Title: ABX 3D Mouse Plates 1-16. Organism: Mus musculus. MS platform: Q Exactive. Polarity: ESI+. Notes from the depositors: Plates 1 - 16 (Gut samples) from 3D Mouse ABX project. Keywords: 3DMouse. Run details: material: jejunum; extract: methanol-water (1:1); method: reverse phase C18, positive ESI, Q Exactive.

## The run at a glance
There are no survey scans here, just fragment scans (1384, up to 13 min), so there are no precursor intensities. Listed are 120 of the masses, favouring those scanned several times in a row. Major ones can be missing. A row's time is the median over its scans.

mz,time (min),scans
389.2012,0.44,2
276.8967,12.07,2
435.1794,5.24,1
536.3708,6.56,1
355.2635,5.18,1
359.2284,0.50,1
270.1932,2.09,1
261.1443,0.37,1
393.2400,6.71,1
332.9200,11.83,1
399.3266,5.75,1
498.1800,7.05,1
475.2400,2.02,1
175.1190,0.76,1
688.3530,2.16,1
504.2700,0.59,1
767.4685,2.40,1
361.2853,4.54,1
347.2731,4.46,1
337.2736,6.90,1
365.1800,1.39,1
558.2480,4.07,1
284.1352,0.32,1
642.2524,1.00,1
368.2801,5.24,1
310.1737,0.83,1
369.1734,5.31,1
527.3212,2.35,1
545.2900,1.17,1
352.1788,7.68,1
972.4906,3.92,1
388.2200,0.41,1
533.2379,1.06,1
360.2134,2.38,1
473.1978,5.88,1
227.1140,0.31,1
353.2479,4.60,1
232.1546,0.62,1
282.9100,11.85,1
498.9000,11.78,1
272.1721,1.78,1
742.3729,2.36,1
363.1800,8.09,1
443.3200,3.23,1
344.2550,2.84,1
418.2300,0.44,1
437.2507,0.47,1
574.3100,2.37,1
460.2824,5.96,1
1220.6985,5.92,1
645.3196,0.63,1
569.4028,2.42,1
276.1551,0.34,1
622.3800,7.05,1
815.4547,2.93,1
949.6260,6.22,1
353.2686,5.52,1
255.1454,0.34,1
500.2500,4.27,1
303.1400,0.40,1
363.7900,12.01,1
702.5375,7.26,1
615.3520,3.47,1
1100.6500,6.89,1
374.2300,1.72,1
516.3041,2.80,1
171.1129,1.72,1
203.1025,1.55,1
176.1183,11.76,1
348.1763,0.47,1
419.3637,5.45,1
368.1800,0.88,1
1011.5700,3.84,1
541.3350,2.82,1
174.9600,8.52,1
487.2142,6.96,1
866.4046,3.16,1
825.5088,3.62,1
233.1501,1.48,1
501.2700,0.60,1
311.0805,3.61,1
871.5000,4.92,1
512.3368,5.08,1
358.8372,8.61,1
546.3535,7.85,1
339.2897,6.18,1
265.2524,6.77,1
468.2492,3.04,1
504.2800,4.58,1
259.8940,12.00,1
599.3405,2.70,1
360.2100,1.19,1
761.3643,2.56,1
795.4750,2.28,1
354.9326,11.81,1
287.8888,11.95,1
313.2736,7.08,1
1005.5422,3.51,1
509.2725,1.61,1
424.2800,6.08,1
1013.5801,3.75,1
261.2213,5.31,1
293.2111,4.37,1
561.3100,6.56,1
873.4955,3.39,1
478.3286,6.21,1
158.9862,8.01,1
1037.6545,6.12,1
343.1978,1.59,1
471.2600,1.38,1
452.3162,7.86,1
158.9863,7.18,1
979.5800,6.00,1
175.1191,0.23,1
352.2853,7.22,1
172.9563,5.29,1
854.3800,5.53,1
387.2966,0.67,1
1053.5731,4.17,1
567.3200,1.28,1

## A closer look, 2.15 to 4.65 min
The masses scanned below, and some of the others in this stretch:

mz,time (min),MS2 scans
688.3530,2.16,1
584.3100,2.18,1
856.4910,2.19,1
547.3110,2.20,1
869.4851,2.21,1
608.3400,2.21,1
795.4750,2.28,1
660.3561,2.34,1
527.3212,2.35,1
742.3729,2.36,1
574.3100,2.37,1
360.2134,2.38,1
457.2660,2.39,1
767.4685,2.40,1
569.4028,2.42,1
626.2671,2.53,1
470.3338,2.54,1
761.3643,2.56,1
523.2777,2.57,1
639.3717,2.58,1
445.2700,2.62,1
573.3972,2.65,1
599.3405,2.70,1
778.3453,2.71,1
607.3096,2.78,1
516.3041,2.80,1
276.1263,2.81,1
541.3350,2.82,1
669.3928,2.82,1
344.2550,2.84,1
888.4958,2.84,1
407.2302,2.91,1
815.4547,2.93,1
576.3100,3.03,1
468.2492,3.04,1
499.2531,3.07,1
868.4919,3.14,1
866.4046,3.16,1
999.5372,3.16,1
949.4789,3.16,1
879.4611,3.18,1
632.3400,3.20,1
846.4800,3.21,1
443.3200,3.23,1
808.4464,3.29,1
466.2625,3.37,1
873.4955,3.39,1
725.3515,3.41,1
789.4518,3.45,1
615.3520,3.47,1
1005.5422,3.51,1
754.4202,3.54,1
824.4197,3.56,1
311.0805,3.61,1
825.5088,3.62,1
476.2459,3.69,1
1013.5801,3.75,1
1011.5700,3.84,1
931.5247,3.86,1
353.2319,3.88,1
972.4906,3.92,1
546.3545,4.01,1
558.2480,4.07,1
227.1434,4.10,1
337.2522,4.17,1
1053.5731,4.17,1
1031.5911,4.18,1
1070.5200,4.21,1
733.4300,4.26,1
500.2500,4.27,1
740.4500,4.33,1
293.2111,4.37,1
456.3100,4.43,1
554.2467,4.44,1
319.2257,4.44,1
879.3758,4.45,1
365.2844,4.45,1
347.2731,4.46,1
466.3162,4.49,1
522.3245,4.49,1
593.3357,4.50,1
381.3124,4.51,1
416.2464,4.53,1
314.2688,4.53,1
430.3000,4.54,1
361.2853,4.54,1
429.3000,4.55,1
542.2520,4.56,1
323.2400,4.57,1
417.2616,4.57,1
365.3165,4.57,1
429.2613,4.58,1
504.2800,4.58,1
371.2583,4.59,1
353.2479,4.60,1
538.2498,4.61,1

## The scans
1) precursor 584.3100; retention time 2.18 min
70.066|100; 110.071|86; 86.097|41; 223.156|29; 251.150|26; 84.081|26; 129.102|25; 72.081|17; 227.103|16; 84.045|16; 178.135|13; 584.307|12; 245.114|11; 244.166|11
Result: By mass alone: 110.071 C5H8N3+, 86.097 C5H12N+, 84.081 C5H10N+, 84.045 C4H6NO+, 72.081 C4H10N+, 70.066 C4H8N+. Commonly read as 110.071 (histidine immonium), 86.097 (leucine or isoleucine immonium), 84.081 (lysine or pipecolate immonium), though other structures fit.

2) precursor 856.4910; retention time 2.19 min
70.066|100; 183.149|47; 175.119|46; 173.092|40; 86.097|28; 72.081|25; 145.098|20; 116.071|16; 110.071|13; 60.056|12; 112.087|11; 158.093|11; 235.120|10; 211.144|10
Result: Best ion formula, uncertain: C37H66N11O12+. Estimated probability 0.74.
Peak formulas, by exact mass: 235.120: C11H15N4O2+; 211.144: C11H19N2O2+; 183.149: C10H19N2O+; 175.119: C6H15N4O2+; 173.092: C7H13N2O3+; 158.093: C6H12N3O2+; 145.098: C6H13N2O2+; 116.071: C5H10NO2+; 112.087: C5H10N3+; 110.071: C5H8N3+; 86.097: C5H12N+; 72.081: C4H10N+; 70.066: C4H8N+

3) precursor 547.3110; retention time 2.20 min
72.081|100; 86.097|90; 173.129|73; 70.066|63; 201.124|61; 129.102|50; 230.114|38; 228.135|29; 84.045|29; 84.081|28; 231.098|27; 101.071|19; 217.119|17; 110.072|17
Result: Best ion formula, uncertain: C23H43N6O9+. Estimated probability 0.69.
Peak formulas, by exact mass: 231.098: C9H15N2O5+; 230.114: C9H16N3O4+; 228.135: C10H18N3O3+; 217.119: C9H17N2O4+; 201.124: C9H17N2O3+; 173.129: C8H17N2O2+; 110.072: C5H8N3+; 101.071: C4H9N2O+; 86.097: C5H12N+; 84.081: C5H10N+; 84.045: C4H6NO+; 72.081: C4H10N+; 70.066: C4H8N+

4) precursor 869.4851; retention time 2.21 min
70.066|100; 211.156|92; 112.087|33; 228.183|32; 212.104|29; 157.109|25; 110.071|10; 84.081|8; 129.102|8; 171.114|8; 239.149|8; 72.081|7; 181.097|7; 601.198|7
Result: By mass alone: 171.114 C8H15N2O2+, 112.087 C5H10N3+, 110.071 C5H8N3+, 84.081 C5H10N+, 72.081 C4H10N+, 70.066 C4H8N+. Commonly read as 70.066 (proline immonium), though other structures fit.

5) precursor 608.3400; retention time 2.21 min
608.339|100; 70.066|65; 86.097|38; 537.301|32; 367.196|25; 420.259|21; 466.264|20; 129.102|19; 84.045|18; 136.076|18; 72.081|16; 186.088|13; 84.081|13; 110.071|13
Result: Best ion formula, uncertain: C26H47N7NaO8+. Estimated probability 0.71.
Peak formulas, by exact mass: 608.339: C26H47N7NaO8+ (precursor); 537.301: C23H42N6NaO7+; 367.196: C15H28N4NaO5+; 186.088: C7H12N3O3+; 136.076: C8H10NO+; 110.071: C5H8N3+; 86.097: C5H12N+; 84.081: C5H10N+; 84.045: C4H6NO+; 72.081: C4H10N+; 70.066: C4H8N+

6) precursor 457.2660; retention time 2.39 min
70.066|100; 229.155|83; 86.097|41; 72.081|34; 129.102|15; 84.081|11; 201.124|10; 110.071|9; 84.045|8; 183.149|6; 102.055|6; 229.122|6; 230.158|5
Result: Composition C21H37N4O7+; not identified further. Estimated probability 0.98.
Peak formulas, by exact mass: 229.155: C11H21N2O3+; 229.122: C15H17O2+; 201.124: C9H17N2O3+; 183.149: C10H19N2O+; 110.071: C5H8N3+; 102.055: C4H8NO2+; 86.097: C5H12N+; 84.081: C5H10N+; 84.045: C4H6NO+; 72.081: C4H10N+; 70.066: C4H8N+

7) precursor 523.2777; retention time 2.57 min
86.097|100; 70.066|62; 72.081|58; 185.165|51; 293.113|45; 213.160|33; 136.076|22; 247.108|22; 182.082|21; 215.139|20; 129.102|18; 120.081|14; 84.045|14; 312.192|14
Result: Likely formula C25H38N4O8 ([M+H]+, ion C25H39N4O8+). Estimated probability 0.98.
Possible structures for C25H38N4O8 [M+H]+ (probability): 15% CC(C)CC(NC(=O)C(N)C(C)C)C(=O)NC(CCC(=O)O)C(=O)NC(Cc1ccc(O)cc1)C(=O)O (in silico); 85% none of these
Peak formulas, by exact mass: 312.192: C15H26N3O4+; 293.113: C14H17N2O5+; 247.108: C13H15N2O3+; 215.139: C10H19N2O3+; 213.160: C11H21N2O2+; 185.165: C10H21N2O+; 182.082: C9H12NO3+; 136.076: C8H10NO+; 120.081: C8H10N+; 86.097: C5H12N+; 84.045: C4H6NO+; 72.081: C4H10N+; 70.066: C4H8N+

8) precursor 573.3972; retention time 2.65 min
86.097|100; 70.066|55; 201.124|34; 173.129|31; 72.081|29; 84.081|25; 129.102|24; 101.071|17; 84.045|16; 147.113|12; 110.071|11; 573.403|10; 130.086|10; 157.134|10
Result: Likely formula C27H52N6O7 ([M+H]+, ion C27H53N6O7+). Estimated probability 0.95.
Peak formulas, by exact mass: 573.403: C27H53N6O7+ (precursor); 201.124: C9H17N2O3+; 173.129: C8H17N2O2+; 157.134: C8H17N2O+; 147.113: C6H15N2O2+; 130.086: C6H12NO2+; 110.071: C5H8N3+; 101.071: C4H9N2O+; 86.097: C5H12N+; 84.081: C5H10N+; 84.045: C4H6NO+; 72.081: C4H10N+; 70.066: C4H8N+

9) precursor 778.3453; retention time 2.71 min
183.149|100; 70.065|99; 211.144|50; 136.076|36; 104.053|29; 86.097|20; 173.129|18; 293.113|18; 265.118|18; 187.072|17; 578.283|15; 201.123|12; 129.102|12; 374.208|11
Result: By mass alone: 173.129 C8H17N2O2+, 136.076 C8H10NO+, 86.097 C5H12N+, 70.065 C4H8N+. Commonly read as 136.076 (tyrosine immonium), 86.097 (leucine or isoleucine immonium), 70.065 (proline immonium), though other structures fit.

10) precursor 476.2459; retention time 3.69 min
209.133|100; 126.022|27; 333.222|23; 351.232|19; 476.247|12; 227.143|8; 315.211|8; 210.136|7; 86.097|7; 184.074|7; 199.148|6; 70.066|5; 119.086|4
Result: Composition C26H38NO5S+; not identified further. Estimated probability 0.95.
Peak formulas, by exact mass: 476.247: C26H38NO5S+ (precursor); 351.232: C24H31O2+; 333.222: C24H29O+; 315.211: C24H27+; 227.143: C16H19O+; 209.133: C16H17+; 199.148: C15H19+; 126.022: C2H8NO3S+; 119.086: C9H11+; 86.097: C5H12N+; 70.066: C4H8N+

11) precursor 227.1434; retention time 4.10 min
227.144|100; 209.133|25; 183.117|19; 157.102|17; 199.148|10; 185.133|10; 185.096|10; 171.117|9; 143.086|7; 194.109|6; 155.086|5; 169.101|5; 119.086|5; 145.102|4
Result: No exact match. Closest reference: Dehydrocostus lactone, C=C1C(=O)OC2C1CCC(=C)C1CCC(=C)C12 ([M+H-H2O]+ 213.1274), shifted by +14.0157 (+CH2). That gives C16H19O+. Reads as one more CH2 (methylated form or homolog). Treat the relationship as a lead only.
Peak formulas, by exact mass: 227.144: C16H19O+ (precursor); 209.133: C16H17+; 199.148: C15H19+; 194.109: C15H14+•; 185.133: C14H17+; 185.096: C13H13O+; 183.117: C14H15+; 171.117: C13H15+; 169.101: C13H13+; 157.102: C12H13+; 155.086: C12H11+; 145.102: C11H13+; 143.086: C11H11+; 119.086: C9H11+

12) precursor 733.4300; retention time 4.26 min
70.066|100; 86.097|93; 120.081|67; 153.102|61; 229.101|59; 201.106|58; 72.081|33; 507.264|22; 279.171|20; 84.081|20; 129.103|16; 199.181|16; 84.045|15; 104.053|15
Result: By mass alone: 153.102 C8H13N2O+, 120.081 C8H10N+, 86.097 C5H12N+, 84.081 C5H10N+, 84.045 C4H6NO+, 72.081 C4H10N+, 70.066 C4H8N+. Commonly read as 120.081 (phenylalanine immonium), 86.097 (leucine or isoleucine immonium), 84.081 (lysine or pipecolate immonium), though other structures fit.

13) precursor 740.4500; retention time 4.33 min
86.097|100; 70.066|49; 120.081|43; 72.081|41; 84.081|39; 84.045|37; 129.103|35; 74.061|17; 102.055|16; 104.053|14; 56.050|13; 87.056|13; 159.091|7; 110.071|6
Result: By mass alone: 120.081 C8H10N+, 110.071 C5H8N3+, 102.055 C4H8NO2+, 87.056 C3H7N2O+, 86.097 C5H12N+, 84.081 C5H10N+, 84.045 C4H6NO+, 74.061 C3H8NO+, 72.081 C4H10N+, 70.066 C4H8N+, 56.050 C3H6N+. Commonly read as 120.081 (phenylalanine immonium), 86.097 (leucine or isoleucine immonium), 84.081 (lysine or pipecolate immonium), though other structures fit.

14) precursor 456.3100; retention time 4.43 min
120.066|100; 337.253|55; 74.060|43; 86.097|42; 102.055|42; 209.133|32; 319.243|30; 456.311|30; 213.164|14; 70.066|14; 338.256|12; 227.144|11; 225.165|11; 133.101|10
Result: Composition C28H42NO4+; not identified further. Estimated probability 0.98.
Peak formulas, by exact mass: 456.311: C28H42NO4+ (precursor); 337.253: C24H33O+; 319.243: C24H31+; 227.144: C16H19O+; 213.164: C16H21+; 209.133: C16H17+; 133.101: C10H13+; 120.066: C4H10NO3+; 102.055: C4H8NO2+; 86.097: C5H12N+; 74.060: C3H8NO+; 70.066: C4H8N+

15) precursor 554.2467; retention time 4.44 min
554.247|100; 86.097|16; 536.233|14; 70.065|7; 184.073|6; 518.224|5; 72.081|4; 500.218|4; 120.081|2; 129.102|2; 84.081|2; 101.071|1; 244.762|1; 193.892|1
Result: Formula candidates: C23H40NO14+ 0.67. The first would be C23H39NO14 as [M+H]+. Under C23H40NO14+: peaks explained: 536.233 C23H38NO13+, 518.224 C23H36NO12+, 120.081 C8H10N+, 86.097 C5H12N+, 84.081 C5H10N+, 72.081 C4H10N+, 70.065 C4H8N+.

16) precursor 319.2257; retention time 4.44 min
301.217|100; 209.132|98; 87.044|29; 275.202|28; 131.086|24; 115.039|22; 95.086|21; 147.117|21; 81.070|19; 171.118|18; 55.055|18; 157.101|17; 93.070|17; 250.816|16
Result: Composition C20H31O3+; not identified further. Estimated probability 0.95.
Peak formulas, by exact mass: 301.217: C20H29O2+; 275.202: C18H27O2+; 171.118: C13H15+; 157.101: C12H13+; 147.117: C11H15+; 131.086: C10H11+; 115.039: C5H7O3+; 95.086: C7H11+; 93.070: C7H9+; 87.044: C4H7O2+; 81.070: C6H9+; 55.055: C4H7+

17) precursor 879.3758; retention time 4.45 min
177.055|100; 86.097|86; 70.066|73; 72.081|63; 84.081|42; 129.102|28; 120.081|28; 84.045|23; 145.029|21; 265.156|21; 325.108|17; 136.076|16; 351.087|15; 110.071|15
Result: By mass alone: 136.076 C8H10NO+, 120.081 C8H10N+, 110.071 C5H8N3+, 86.097 C5H12N+, 84.081 C5H10N+, 84.045 C4H6NO+, 72.081 C4H10N+, 70.066 C4H8N+. Commonly read as 136.076 (tyrosine immonium), 120.081 (phenylalanine immonium), 86.097 (leucine or isoleucine immonium), though other structures fit.

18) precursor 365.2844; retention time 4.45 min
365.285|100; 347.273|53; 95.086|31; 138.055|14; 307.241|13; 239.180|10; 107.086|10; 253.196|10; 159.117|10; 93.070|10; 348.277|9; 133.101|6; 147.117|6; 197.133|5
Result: Best ion formula, uncertain: C26H37O+. Estimated probability 0.66.
Possible structures (probability): 6% C=C(C)C1CCC23CC=CC4C(C5(O)CCCC5)CCC42C=CC(C)=C3C1 as [M+H]+; 4% CC(=O)CCCC(C)C1CCC2C3=CC=C4CC(O)CC(O)C4(C)C3CCC21C as [M+H-2H2O]+; 90% none of these
Peak formulas, by exact mass: 365.285: C26H37O+ (precursor); 347.273: C26H35+; 253.196: C19H25+; 239.180: C18H23+; 197.133: C15H17+; 159.117: C12H15+; 147.117: C11H15+; 133.101: C10H13+; 107.086: C8H11+; 95.086: C7H11+; 93.070: C7H9+

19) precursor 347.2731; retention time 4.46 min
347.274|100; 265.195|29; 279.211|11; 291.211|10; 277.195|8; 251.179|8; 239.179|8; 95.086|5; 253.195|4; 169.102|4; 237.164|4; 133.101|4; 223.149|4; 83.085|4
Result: Best ion formula, uncertain: C26H35+. This scan alone may not settle the call. Estimated probability 0.84.
Peak formulas, by exact mass: 347.274: C26H35+ (precursor); 291.211: C22H27+; 279.211: C21H27+; 277.195: C21H25+; 265.195: C20H25+; 253.195: C19H25+; 251.179: C19H23+; 237.164: C18H21+; 223.149: C17H19+; 169.102: C13H13+; 133.101: C10H13+; 95.086: C7H11+; 83.085: C6H11+

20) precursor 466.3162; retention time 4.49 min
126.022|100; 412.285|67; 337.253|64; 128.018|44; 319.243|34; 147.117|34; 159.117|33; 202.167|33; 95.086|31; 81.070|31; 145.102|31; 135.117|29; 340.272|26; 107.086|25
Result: Composition C26H44NO6+; not identified further. Estimated probability 1.00.
Peak formulas, by exact mass: 412.285: C26H38NO3+; 337.253: C24H33O+; 319.243: C24H31+; 159.117: C12H15+; 147.117: C11H15+; 145.102: C11H13+; 135.117: C10H15+; 107.086: C8H11+; 95.086: C7H11+; 81.070: C6H9+

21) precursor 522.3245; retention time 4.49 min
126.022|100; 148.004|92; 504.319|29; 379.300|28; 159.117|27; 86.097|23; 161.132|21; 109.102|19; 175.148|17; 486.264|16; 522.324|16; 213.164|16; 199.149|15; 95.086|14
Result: Composition C29H48NO5S+; not identified further. Estimated probability 0.91. Likely class: Steroids and steroid derivatives. This scan alone may not settle the call.
Peak formulas, by exact mass: 522.324: C29H48NO5S+ (precursor); 379.300: C27H39O+; 213.164: C16H21+; 199.149: C15H19+; 175.148: C13H19+; 161.132: C12H17+; 159.117: C12H15+; 126.022: C2H8NO3S+; 109.102: C8H13+; 95.086: C7H11+; 86.097: C5H12N+

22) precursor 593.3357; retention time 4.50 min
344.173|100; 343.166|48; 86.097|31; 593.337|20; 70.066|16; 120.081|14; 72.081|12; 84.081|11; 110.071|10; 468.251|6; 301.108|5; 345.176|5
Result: Likely formula C33H44N4O6 ([M+H]+, ion C33H45N4O6+). Estimated probability 0.71. Likely class: Tetrapyrroles and derivatives.
Possible structures for C33H44N4O6 [M+H]+ (probability): 16% CCC1=C(C)C(Cc2[nH]c(C=C3N=C(CC4NC(=O)C(C)C4CC)C(C)=C3CCC(=O)O)c(CCC(=O)O)c2C)NC1=O (in silico); 84% none of these
Peak formulas, by exact mass: 593.337: C33H45N4O6+ (precursor); 468.251: C26H34N3O5+; 344.173: C19H24N2O4+•; 343.166: C19H23N2O4+; 120.081: C8H10N+; 110.071: C5H8N3+; 86.097: C5H12N+; 84.081: C5H10N+; 72.081: C4H10N+; 70.066: C4H8N+

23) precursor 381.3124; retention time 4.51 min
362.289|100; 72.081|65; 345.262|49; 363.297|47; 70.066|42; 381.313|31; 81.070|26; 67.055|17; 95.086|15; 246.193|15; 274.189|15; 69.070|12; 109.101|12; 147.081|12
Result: Best ion formula, uncertain: C22H41N2O3+. This scan alone may not settle the call.

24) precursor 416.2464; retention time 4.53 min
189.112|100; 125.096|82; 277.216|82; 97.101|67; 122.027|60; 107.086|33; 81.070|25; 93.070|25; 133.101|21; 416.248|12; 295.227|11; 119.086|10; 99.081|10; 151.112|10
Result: Likely formula C21H37NO5S ([M+H]+, ion C21H38NO5S+). Estimated probability 0.70.
Possible structures for C21H37NO5S [M+H]+ (probability): 15% CCCCCC=CC(CC(=O)CCCCCCCC(=O)O)SCC(N)C(=O)O (in silico); 85% none of these
Peak formulas, by exact mass: 416.248: C21H38NO5S+ (precursor); 295.227: C18H31O3+; 277.216: C18H29O2+; 189.112: C9H17O4+; 151.112: C10H15O+; 133.101: C10H13+; 125.096: C8H13O+; 122.027: C3H8NO2S+; 119.086: C9H11+; 107.086: C8H11+; 99.081: C6H11O+; 97.101: C7H13+; 93.070: C7H9+; 81.070: C6H9+

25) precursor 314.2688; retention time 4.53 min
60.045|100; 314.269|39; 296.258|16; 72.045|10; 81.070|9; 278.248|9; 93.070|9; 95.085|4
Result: Composition C18H36NO3+; not identified further. Estimated probability 1.00.
Possible structures for C18H35NO3 [M+H]+ (probability): 6% 12-[5-hydroxy-6-(hydroxymethyl)piperidin-2-yl]dodecan-2-one, CC(=O)CCCCCCCCCCC1CCC(O)C(CO)N1; 5% Prosopinine, CCC(=O)CCCCCCCCCC1CCC(O)C(CO)N1; 4% 12-[5-hydroxy-6-(hydroxymethyl)piperidin-2-yl]dodecan-6-one, CCCCCC(=O)CCCCCCC1CCC(O)C(CO)N1; 85% none of these
Peak formulas, by exact mass: 314.269: C18H36NO3+ (precursor); 296.258: C18H34NO2+; 278.248: C18H32NO+; 95.085: C7H11+; 93.070: C7H9+; 81.070: C6H9+; 72.045: C3H6NO+; 60.045: C2H6NO+

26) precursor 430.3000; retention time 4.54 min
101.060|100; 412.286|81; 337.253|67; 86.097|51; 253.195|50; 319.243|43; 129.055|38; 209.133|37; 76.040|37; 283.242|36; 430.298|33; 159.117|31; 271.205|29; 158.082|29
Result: By mass alone: 159.117 C12H15+, 158.082 C7H12NO3+, 129.055 C6H9O3+, 101.060 C5H9O2+, 86.097 C5H12N+, 76.040 C2H6NO2+. Commonly read as 86.097 (leucine or isoleucine immonium), though other structures fit.

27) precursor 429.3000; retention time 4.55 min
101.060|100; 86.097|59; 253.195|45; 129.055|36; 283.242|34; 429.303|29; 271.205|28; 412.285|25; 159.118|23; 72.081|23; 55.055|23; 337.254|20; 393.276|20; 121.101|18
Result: Neutral losses: C6H10O4 to 283.242. By mass alone: 159.118 C12H15+, 129.055 C6H9O3+, 121.101 C9H13+, 101.060 C5H9O2+, 86.097 C5H12N+, 72.081 C4H10N+, 55.055 C4H7+. Commonly read as 86.097 (leucine or isoleucine immonium), though other structures fit.

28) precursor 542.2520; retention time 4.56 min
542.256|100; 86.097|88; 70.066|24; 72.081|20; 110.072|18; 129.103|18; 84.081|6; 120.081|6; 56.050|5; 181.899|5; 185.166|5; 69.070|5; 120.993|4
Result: By mass alone: 120.081 C8H10N+, 110.072 C5H8N3+, 86.097 C5H12N+, 84.081 C5H10N+, 72.081 C4H10N+, 70.066 C4H8N+, 69.070 C5H9+, 56.050 C3H6N+. Commonly read as 110.072 (histidine immonium), 86.097 (leucine or isoleucine immonium), 70.066 (proline immonium), though other structures fit.

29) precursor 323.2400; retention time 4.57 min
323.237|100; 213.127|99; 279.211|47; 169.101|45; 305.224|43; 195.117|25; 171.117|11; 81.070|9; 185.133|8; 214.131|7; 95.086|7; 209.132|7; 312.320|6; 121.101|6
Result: By mass alone: 121.101 C9H13+, 95.086 C7H11+, 81.070 C6H9+.

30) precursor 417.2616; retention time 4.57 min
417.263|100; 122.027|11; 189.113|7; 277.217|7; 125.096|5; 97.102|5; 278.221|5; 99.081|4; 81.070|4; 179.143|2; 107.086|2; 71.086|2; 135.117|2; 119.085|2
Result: By mass alone: 135.117 C10H15+, 125.096 C8H13O+, 119.085 C9H11+, 107.086 C8H11+, 99.081 C6H11O+, 97.102 C7H13+, 81.070 C6H9+, 71.086 C5H11+.

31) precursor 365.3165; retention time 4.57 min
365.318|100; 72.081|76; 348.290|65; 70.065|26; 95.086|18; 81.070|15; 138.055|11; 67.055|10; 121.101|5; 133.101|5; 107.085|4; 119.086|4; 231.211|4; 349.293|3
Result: A weak lead: FA 18:3;O amide of putrescine, C22H40N2O2, [M+H]+. Estimated probability 0.84.
Peak formulas, by exact mass: 365.318: C22H41N2O2+ (precursor); 348.290: C22H38NO2+; 231.211: C17H27+; 138.055: C7H8NO2+; 133.101: C10H13+; 121.101: C9H13+; 119.086: C9H11+; 107.085: C8H11+; 95.086: C7H11+; 81.070: C6H9+; 72.081: C4H10N+; 70.065: C4H8N+; 67.055: C5H7+

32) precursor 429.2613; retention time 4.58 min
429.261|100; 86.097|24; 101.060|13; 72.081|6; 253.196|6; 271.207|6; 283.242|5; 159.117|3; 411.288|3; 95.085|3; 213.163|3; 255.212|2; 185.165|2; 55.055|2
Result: By mass alone: 159.117 C12H15+, 101.060 C5H9O2+, 95.085 C7H11+, 86.097 C5H12N+, 72.081 C4H10N+, 55.055 C4H7+. Commonly read as 86.097 (leucine or isoleucine immonium), though other structures fit.

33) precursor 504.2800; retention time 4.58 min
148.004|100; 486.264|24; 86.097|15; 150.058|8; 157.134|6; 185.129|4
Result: By mass alone: 157.134 C8H17N2O+, 86.097 C5H12N+.

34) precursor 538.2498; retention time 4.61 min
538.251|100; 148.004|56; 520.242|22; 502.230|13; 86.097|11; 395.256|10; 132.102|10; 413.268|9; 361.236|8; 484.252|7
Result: Neutral losses: 2 H2O to 502.230. By mass alone: 132.102 C6H14NO2+, 86.097 C5H12N+. Commonly read as 86.097 (leucine or isoleucine immonium), though other structures fit.

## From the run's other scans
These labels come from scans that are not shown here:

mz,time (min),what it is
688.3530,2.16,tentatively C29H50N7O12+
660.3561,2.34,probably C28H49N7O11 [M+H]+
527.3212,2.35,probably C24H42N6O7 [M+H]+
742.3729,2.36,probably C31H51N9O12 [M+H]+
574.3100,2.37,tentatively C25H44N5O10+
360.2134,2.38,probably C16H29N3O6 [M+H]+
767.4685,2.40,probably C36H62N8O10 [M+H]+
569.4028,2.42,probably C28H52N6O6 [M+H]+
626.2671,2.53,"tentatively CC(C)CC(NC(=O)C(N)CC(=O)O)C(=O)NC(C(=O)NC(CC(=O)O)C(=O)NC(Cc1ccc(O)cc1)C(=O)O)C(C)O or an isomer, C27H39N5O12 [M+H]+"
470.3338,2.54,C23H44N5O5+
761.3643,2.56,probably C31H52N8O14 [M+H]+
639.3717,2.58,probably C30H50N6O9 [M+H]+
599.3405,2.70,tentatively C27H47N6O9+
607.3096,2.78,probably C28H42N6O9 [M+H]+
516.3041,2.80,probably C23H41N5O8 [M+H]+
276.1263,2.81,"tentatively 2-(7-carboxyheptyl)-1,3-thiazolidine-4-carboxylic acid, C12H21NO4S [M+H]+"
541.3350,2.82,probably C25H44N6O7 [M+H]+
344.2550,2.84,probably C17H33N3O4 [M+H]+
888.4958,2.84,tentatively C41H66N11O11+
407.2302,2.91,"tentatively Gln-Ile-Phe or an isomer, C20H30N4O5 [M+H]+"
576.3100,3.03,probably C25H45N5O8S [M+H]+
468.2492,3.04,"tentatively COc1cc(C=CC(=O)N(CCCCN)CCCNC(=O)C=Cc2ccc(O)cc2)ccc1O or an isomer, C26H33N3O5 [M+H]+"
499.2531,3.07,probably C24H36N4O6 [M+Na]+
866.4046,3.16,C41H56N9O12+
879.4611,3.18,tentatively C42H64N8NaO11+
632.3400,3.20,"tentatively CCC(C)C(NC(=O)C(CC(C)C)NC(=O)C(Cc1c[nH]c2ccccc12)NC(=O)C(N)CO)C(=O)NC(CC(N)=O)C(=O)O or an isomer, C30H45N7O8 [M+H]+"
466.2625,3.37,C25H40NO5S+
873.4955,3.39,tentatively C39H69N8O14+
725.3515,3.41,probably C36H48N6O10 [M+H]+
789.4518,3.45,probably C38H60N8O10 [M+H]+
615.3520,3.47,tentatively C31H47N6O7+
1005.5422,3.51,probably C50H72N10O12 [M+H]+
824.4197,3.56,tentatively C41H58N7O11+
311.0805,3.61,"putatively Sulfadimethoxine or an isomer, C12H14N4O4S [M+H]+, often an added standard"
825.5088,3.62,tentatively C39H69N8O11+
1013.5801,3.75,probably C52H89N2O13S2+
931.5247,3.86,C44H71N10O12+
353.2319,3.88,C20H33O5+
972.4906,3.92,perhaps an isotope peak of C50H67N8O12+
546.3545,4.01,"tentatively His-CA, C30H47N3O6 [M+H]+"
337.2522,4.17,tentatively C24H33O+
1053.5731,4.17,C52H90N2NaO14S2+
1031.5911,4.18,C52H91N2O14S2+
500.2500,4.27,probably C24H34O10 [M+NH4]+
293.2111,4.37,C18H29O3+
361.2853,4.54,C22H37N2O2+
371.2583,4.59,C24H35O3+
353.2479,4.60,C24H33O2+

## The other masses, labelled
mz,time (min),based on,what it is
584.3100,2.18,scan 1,unknown
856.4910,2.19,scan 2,tentatively C37H66N11O12+
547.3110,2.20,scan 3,tentatively C23H43N6O9+
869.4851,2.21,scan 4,unknown
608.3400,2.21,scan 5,tentatively C26H47N7NaO8+
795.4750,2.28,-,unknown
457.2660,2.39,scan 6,C21H37N4O7+
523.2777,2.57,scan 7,probably C25H38N4O8 [M+H]+
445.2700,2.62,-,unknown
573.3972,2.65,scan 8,probably C27H52N6O7 [M+H]+
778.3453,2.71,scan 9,unknown
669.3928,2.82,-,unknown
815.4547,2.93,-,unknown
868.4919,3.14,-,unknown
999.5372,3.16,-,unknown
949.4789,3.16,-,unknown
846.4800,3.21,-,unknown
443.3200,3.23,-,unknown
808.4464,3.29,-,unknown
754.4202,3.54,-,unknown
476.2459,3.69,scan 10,C26H38NO5S+
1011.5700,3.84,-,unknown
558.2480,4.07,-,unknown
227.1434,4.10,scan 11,C16H19O+
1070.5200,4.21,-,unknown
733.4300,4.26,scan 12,unknown
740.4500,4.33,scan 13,unknown
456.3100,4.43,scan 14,C28H42NO4+
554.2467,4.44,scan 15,unknown
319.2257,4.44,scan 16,C20H31O3+
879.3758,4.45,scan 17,unknown
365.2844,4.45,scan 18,tentatively C26H37O+
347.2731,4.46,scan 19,tentatively C26H35+
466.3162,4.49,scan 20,C26H44NO6+
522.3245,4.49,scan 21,probably C29H48NO5S+
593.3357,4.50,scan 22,probably C33H44N4O6 [M+H]+
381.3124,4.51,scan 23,tentatively C22H41N2O3+
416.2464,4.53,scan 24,probably C21H37NO5S [M+H]+
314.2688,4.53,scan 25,C18H36NO3+
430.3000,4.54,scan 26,unknown
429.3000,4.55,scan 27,unknown
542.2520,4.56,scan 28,unknown
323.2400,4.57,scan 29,unknown
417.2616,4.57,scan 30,unknown
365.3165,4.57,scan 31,"tentatively FA 18:3;O amide of putrescine, C22H40N2O2 [M+H]+"
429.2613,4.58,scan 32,unknown
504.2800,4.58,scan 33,unknown
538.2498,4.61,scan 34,unknown